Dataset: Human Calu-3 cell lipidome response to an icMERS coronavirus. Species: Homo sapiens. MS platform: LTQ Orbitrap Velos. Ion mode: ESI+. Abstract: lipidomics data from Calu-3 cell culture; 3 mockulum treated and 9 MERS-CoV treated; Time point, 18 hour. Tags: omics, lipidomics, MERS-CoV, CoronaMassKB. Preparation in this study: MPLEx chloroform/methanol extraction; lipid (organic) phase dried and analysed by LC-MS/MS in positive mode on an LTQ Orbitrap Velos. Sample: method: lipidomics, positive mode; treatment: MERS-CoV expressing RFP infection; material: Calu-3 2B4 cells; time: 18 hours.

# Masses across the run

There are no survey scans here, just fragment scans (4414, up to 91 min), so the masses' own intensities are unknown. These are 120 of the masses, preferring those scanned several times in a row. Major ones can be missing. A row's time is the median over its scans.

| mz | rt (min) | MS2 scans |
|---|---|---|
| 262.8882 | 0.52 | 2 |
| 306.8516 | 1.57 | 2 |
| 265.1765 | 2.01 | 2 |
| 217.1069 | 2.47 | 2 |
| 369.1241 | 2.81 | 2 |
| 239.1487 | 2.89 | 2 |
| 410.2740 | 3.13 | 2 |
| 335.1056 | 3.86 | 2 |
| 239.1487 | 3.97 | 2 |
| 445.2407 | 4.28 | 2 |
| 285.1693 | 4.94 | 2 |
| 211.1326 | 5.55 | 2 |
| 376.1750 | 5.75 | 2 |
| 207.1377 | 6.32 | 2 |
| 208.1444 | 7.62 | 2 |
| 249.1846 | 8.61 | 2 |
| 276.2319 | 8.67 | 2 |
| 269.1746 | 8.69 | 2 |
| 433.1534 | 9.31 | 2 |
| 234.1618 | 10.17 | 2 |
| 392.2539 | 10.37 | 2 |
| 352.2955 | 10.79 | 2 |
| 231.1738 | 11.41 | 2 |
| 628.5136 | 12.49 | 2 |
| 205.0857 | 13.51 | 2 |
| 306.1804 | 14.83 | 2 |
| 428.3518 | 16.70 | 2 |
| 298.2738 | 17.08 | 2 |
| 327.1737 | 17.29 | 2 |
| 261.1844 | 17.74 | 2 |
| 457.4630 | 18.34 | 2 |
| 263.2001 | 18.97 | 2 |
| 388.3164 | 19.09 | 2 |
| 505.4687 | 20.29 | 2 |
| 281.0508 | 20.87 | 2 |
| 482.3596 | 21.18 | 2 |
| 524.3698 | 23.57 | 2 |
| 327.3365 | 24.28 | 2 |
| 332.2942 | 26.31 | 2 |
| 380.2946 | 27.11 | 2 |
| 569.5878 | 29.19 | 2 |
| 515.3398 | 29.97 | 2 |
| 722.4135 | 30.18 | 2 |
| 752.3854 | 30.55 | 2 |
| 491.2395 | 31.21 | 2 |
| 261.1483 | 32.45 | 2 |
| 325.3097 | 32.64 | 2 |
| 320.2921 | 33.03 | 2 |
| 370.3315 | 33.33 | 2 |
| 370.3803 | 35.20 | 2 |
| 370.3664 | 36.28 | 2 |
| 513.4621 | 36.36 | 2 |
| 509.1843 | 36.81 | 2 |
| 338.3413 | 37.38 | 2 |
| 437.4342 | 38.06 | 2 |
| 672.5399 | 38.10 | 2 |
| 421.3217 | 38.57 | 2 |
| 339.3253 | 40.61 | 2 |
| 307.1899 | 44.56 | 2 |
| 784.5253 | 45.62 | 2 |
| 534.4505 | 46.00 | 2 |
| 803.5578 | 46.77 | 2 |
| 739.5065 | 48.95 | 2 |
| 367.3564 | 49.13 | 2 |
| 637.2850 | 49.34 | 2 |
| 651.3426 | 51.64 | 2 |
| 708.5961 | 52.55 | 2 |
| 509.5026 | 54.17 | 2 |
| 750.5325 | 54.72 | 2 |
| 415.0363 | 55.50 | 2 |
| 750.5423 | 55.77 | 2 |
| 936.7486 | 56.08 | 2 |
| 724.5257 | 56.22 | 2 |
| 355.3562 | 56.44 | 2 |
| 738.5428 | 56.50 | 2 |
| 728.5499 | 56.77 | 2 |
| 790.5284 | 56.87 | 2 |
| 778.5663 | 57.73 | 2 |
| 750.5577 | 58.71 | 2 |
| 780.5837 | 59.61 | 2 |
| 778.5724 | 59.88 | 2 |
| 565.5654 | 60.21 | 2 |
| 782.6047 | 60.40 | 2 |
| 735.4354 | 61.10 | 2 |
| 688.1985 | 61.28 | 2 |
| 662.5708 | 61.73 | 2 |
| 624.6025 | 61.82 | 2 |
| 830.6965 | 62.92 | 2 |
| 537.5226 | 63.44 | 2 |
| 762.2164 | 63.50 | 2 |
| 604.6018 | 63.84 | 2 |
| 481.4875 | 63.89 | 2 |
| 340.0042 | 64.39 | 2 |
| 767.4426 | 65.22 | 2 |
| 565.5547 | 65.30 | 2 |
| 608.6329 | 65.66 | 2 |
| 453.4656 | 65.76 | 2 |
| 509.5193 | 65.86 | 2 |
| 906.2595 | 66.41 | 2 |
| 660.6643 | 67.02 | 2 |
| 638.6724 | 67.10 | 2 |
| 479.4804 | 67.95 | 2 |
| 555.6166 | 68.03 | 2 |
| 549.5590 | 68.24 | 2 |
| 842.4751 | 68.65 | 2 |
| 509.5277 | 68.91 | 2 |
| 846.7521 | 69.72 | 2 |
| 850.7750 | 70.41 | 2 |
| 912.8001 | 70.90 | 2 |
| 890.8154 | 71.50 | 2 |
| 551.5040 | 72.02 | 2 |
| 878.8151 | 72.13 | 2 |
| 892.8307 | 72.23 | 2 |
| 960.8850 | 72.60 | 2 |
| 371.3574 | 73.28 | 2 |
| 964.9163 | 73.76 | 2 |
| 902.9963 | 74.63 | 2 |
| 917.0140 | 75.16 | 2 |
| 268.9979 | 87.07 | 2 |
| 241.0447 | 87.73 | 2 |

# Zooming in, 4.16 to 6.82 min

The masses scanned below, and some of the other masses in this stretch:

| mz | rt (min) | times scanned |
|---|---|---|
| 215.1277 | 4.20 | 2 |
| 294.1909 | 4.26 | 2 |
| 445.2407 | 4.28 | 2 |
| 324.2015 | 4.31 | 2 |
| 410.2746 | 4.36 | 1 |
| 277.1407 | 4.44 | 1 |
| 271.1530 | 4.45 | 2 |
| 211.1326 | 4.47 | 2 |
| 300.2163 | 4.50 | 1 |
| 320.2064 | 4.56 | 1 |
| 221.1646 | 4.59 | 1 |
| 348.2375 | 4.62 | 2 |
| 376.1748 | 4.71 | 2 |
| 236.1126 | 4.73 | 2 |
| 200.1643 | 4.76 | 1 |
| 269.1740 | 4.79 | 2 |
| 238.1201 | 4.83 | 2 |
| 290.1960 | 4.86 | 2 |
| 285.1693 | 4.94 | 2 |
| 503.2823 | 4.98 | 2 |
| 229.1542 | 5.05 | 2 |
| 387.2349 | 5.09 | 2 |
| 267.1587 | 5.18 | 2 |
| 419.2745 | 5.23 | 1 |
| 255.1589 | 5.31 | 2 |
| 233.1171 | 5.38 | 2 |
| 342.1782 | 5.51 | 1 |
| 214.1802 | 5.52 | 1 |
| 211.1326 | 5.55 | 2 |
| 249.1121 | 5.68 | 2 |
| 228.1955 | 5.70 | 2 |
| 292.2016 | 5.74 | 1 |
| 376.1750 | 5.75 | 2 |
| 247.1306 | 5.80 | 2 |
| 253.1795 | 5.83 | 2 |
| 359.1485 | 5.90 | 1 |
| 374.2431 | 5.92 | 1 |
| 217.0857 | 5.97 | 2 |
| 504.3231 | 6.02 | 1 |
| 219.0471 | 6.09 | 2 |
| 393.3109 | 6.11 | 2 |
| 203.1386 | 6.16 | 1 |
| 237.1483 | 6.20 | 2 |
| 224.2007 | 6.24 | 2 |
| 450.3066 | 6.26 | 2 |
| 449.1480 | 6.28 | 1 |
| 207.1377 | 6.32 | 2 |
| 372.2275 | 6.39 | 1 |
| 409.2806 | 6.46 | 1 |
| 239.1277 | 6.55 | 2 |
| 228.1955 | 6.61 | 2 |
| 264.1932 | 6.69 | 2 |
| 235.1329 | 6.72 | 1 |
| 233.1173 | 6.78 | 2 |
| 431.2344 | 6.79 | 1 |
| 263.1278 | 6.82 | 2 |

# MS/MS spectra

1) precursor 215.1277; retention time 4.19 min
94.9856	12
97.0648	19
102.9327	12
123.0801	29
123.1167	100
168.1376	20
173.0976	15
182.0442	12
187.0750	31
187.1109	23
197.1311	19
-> Tentative composition C11H19O4+. This spectrum alone may not be enough to confirm it.
Assigned peaks:
- 97.0648: C6H9O+ loss of C5H10O3
- 123.0801: C8H11O+ loss of C3H8O3
- 123.1167: C9H15+ loss of C2H4O4

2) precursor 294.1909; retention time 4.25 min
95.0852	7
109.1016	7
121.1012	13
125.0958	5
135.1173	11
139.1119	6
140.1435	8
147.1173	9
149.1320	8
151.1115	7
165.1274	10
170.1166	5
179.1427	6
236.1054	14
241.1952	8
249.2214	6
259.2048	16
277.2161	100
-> Tentative composition C13H28NO6+. Another ion of the same compound would help confirm this.

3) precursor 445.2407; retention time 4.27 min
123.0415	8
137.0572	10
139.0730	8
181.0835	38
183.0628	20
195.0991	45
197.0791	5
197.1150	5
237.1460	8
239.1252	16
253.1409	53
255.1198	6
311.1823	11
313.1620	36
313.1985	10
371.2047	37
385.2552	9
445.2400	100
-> Tentative composition C20H38NaO9+.
Assigned peaks:
- 123.0415: C5H8NaO2+
- 137.0572: C6H10NaO2+
- 139.0730: C6H12NaO2+
- 181.0835: C8H14NaO3+
- 183.0628: C7H12NaO4+
- 195.0991: C9H16NaO3+
- 197.0791: C8H14NaO4+
- 197.1150: C9H18NaO3+
- 237.1460: C12H22NaO3+
- 239.1252: C11H20NaO4+
- 253.1409: C12H22NaO4+ loss of C8H16O5
- 255.1198: C11H20NaO5+ loss of C9H18O4
- 311.1823: C15H28NaO5+ loss of C5H10O4
- 313.1620: C14H26NaO6+ loss of C6H12O3
- 313.1985: C15H30NaO5+ loss of C5H8O4
- 445.2400: precursor

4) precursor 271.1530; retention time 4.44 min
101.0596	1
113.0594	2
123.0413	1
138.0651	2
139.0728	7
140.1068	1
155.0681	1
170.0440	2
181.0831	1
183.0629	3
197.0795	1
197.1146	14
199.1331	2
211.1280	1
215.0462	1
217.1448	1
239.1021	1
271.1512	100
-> Fragments with one fitting formula: 140.1068 C8H14NO+, 113.0594 C6H9O2+, 101.0596 C5H9O2+. No formula scored well. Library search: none.

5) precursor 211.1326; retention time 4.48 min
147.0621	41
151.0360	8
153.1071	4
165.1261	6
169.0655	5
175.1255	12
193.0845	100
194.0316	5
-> The ion is C12H19O3+. This scan alone may not settle the call. Much of the strong signal is not assigned to this ion.

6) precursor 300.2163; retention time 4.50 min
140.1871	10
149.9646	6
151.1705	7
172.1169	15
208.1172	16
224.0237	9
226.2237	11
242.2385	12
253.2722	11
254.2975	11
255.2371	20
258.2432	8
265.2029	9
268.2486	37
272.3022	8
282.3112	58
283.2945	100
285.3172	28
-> Tentative composition C16H30NO4+. Much of the strong signal is not assigned to this ion.

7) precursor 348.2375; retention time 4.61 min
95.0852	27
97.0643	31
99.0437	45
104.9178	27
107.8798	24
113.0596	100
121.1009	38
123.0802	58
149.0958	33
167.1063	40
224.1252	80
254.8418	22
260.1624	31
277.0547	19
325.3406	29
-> Tentative composition C17H34NO6+.
Assigned peaks:
- 95.0852: C7H11+
- 97.0643: C6H9O+
- 99.0437: C5H7O2+
- 113.0596: C6H9O2+
- 121.1009: C9H13+
- 123.0802: C8H11O+
- 149.0958: C10H13O+
- 167.1063: C10H15O2+
Ranked candidates for C17H30O6 [M+NH4]+:
- CC(C)OC(=O)C1CC1CCC(C)OC1OC(C)C(O)CC1O 29%
- CCCOC(=O)C1CC1CCC(C)OC1OC(C)C(O)CC1O 5%
- other 66%

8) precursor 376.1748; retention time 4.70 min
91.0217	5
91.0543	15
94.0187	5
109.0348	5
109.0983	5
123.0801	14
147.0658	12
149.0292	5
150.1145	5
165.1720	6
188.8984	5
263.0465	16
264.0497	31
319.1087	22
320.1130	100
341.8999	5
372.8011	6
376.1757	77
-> Tentative composition C20H26NO6+. This scan alone may not settle the call.
Assigned peaks:
- 91.0543: C7H7+
- 123.0801: C8H11O+
- 147.0658: C6H11O4+
- 264.0497: C12H10NO6+ loss of C8H16
- 320.1130: C16H18NO6+ loss of C4H8
- 376.1757: precursor

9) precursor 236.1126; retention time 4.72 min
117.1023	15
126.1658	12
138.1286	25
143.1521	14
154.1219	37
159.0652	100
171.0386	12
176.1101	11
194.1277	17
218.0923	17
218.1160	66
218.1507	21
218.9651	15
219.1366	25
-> Tentative composition C9H18NO6+. This scan alone may not settle the call.

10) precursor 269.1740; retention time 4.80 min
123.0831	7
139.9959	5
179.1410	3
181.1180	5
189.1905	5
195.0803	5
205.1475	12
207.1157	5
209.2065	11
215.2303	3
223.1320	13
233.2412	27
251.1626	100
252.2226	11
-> The ion is C15H25O4+. This scan alone may not settle the call.

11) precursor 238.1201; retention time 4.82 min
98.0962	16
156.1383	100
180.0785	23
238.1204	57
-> Tentative composition C11H21KNO2+. Another ion of the same compound would help confirm this.
Assigned peaks:
- 98.0962: C6H12N+ loss of C5H9KO2
- 156.1383: C9H18NO+ loss of C2H3KO
- 180.0785: C8H15KNO+ loss of C3H6O
- 238.1204: precursor

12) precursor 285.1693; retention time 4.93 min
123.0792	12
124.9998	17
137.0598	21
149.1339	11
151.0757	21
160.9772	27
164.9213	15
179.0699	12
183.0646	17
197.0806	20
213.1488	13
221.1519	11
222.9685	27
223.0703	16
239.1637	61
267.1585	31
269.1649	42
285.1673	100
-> The ion is C15H25O5+.

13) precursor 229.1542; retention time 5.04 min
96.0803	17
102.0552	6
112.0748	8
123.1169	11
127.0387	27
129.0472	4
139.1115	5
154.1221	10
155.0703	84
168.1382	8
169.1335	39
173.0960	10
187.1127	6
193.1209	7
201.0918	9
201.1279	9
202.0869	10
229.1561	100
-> The ion is C11H21N2O3+. This scan alone may not settle the call.
Assigned peaks:
- 96.0803: C6H10N+ loss of C5H11NO3
- 102.0552: C4H8NO2+ loss of C7H13NO
- 112.0748: C6H10NO+ loss of C5H11NO2
- 123.1169: C9H15+ loss of C2H6N2O3
- 127.0387: C6H7O3+ loss of C5H14N2
- 139.1115: C9H15O+ loss of C2H6N2O2
- 154.1221: C9H16NO+ loss of C2H5NO2
- 155.0703: C8H11O3+ loss of C3H10N2
- 168.1382: C10H18NO+ loss of CH3NO2
- 169.1335: C9H17N2O+ loss of C2H4O2
- 229.1561: precursor

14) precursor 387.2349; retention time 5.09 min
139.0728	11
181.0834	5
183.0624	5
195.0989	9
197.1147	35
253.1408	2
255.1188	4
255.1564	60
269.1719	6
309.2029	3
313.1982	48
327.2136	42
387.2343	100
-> Ion C18H36NaO7+, likely [M+Na]+ of C18H36O7; structure open.
Assigned peaks:
- 139.0728: C6H12NaO2+
- 181.0834: C8H14NaO3+
- 183.0624: C7H12NaO4+
- 195.0989: C9H16NaO3+ loss of C9H20O4
- 197.1147: C9H18NaO3+ loss of C9H18O4
- 255.1564: C12H24NaO4+ loss of C6H12O3
- 269.1719: C13H26NaO4+ loss of C5H10O3
- 309.2029: C16H30NaO4+ loss of C2H6O3
- 313.1982: C15H30NaO5+ loss of C3H6O2
- 327.2136: C16H32NaO5+ loss of C2H4O2
- 387.2343: precursor

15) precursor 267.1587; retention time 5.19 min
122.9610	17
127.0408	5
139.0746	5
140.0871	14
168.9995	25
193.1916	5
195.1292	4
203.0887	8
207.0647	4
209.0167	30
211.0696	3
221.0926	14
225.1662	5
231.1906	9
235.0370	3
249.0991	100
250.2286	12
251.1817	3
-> The ion is C15H23O4+. This scan alone may not settle the call. Much of the strong signal is not assigned to this ion.

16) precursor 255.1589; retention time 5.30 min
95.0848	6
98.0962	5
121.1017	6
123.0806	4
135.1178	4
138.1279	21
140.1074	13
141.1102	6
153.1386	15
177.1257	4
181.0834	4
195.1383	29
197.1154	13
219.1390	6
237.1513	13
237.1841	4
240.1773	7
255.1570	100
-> Mass differences fit 2 H2O to 219.1390, C2H4O2 to 195.1383. Fragments with one fitting formula: 153.1386 C9H17N2+, 138.1279 C9H16N+, 123.0806 C8H11O+, 121.1017 C9H13+, 98.0962 C6H12N+, 95.0848 C7H11+. No formula scored well. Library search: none.

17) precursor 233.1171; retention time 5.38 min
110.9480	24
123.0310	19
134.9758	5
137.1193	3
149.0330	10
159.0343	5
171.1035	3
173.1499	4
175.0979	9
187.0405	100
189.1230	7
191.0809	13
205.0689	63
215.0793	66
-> The ion is C14H17O3+. This scan alone may not settle the call. Much of the strong signal is not assigned to this ion.

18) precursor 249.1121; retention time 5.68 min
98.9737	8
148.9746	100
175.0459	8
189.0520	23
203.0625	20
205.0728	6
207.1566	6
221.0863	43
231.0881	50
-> The ion is C14H17O4+. This scan alone may not settle the call. Much of the strong signal is not assigned to this ion.

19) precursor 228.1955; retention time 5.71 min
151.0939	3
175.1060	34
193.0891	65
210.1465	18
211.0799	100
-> The ion is C13H26NO2+. This scan alone may not settle the call. Much of the strong signal is not assigned to this ion.

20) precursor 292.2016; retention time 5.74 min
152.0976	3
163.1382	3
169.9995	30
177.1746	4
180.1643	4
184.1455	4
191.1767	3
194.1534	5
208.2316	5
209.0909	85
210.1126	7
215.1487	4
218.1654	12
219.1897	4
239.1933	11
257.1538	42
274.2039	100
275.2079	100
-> Tentative composition C16H26N3O2+. This scan alone may not settle the call.

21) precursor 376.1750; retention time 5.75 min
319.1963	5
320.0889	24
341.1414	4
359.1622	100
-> Tentative composition C20H26NO6+. This scan alone may not settle the call. Much of the strong signal is not assigned to this ion.

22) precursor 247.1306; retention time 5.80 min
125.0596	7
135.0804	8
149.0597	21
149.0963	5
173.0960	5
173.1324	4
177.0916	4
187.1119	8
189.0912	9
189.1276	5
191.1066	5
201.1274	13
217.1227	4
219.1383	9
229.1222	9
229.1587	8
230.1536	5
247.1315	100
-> Tentative composition C15H19O3+.
Assigned peaks:
- 125.0596: C7H9O2+ loss of C8H10O
- 135.0804: C9H11O+ loss of C6H8O2
- 149.0597: C9H9O2+ loss of C6H10O
- 149.0963: C10H13O+ loss of C5H6O2
- 173.0960: C12H13O+ loss of C3H6O2
- 173.1324: C13H17+ loss of C2H2O3
- 177.0916: C11H13O2+ loss of C4H6O
- 187.1119: C13H15O+ loss of C2H4O2
- 189.0912: C12H13O2+ loss of C3H6O
- 189.1276: C13H17O+ loss of C2H2O2
- 191.1066: C12H15O2+ loss of C3H4O
- 201.1274: C14H17O+ loss of CH2O2
- 217.1227: C14H17O2+ loss of CH2O
- 219.1383: C14H19O2+ loss of CO
- 229.1222: C15H17O2+ loss of H2O
- 247.1315: precursor

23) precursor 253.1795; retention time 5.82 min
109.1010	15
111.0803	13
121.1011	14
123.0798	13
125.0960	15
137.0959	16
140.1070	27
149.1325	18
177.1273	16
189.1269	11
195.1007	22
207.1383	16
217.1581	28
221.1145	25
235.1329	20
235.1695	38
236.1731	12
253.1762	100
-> Mass differences fit H2O to 235.1695, 2 H2O to 217.1581, C2H6O to 207.1383. Fragments with one fitting formula: 149.1325 C11H17+, 137.0959 C9H13O+, 125.0960 C8H13O+, 121.1011 C9H13+, 111.0803 C7H11O+, 109.1010 C8H13+. No formula scored well. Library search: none.

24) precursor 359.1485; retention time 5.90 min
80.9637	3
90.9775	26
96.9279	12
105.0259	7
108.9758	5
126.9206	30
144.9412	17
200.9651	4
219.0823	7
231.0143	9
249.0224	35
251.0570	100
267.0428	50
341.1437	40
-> Tentative composition C20H23O6+. This scan alone may not settle the call. Much of the strong signal is not assigned to this ion.

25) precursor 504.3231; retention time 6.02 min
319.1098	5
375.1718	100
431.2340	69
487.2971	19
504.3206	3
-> Tentative composition C29H47NO4P+.
Assigned peaks:
- 319.1098: C17H20O4P+ loss of C12H27N
- 375.1718: C21H28O4P+ loss of C8H19N
- 431.2340: C25H36O4P+ loss of C4H11N
- 487.2971: C29H44O4P+ loss of NH3
- 504.3206: precursor
Ranked candidates for C29H43O4P [M+NH4]+:
- CC(C)(C)c1cc2c(c(C(C)(C)C)c1)OP(=O)(O)Oc1c(cc(C(C)(C)C)cc1C(C)(C)C)C2 47%
- other 53%

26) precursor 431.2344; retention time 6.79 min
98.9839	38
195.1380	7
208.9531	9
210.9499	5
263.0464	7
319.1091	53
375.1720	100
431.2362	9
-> Mass differences fit C4H8 to 375.1720. Candidate ion formulas, none certain: C26H36ClO3+, score 0.29. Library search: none.

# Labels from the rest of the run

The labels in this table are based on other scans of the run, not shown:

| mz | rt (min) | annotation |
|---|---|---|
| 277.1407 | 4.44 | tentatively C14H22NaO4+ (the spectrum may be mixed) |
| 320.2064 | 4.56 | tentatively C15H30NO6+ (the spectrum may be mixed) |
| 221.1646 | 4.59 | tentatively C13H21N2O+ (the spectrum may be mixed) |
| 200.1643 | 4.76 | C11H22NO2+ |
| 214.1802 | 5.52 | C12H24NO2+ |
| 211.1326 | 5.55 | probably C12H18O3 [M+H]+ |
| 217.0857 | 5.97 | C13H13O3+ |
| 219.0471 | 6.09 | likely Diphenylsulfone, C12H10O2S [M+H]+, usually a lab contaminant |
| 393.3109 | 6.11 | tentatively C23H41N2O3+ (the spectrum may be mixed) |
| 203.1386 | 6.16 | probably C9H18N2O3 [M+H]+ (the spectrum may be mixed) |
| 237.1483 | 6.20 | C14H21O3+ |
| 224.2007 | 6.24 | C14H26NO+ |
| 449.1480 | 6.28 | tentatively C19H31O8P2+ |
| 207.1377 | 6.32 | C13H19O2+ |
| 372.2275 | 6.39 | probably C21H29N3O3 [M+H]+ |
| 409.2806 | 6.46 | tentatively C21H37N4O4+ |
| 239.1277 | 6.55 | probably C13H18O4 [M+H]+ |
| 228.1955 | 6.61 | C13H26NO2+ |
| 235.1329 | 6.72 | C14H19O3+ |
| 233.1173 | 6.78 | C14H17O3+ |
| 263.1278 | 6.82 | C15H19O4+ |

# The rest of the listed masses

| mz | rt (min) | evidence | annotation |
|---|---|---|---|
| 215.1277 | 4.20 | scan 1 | tentatively C11H19O4+ |
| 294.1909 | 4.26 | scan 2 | tentatively C13H28NO6+ |
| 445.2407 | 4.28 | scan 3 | tentatively C20H38NaO9+ |
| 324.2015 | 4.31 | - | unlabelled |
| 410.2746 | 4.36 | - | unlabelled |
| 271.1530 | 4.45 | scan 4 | unlabelled |
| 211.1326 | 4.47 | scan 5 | probably C12H19O3+ (the spectrum may be mixed) |
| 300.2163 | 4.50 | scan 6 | tentatively C16H30NO4+ (the spectrum may be mixed) |
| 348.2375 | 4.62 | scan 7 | tentatively C17H34NO6+ |
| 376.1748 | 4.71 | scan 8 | tentatively C20H26NO6+ |
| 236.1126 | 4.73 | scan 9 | tentatively C9H18NO6+ |
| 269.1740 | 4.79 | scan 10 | probably C15H25O4+ |
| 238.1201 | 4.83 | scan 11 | tentatively C11H21KNO2+ |
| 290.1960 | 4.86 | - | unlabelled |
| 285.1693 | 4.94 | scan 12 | probably C15H25O5+ |
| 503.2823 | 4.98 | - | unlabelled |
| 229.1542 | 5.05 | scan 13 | probably C11H21N2O3+ |
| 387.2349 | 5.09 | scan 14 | probably C18H36O7 [M+Na]+ |
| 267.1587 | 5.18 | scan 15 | probably C15H23O4+ (the spectrum may be mixed) |
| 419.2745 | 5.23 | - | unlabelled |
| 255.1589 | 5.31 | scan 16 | unlabelled |
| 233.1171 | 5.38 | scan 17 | probably C14H17O3+ (the spectrum may be mixed) |
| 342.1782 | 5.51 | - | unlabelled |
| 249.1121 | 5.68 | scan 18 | probably C14H17O4+ (the spectrum may be mixed) |
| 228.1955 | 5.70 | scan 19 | probably C13H26NO2+ (the spectrum may be mixed) |
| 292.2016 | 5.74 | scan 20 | tentatively C16H26N3O2+ |
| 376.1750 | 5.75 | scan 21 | tentatively C20H26NO6+ (the spectrum may be mixed) |
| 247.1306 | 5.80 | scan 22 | tentatively C15H19O3+ |
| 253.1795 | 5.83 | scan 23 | unlabelled |
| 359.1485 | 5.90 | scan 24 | tentatively C20H23O6+ (the spectrum may be mixed) |
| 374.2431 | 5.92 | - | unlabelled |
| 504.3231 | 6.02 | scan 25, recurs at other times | tentatively C29H47NO4P+ (perhaps background, or a peak's tail) |
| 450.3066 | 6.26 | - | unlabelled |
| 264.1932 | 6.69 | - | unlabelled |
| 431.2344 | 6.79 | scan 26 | unlabelled |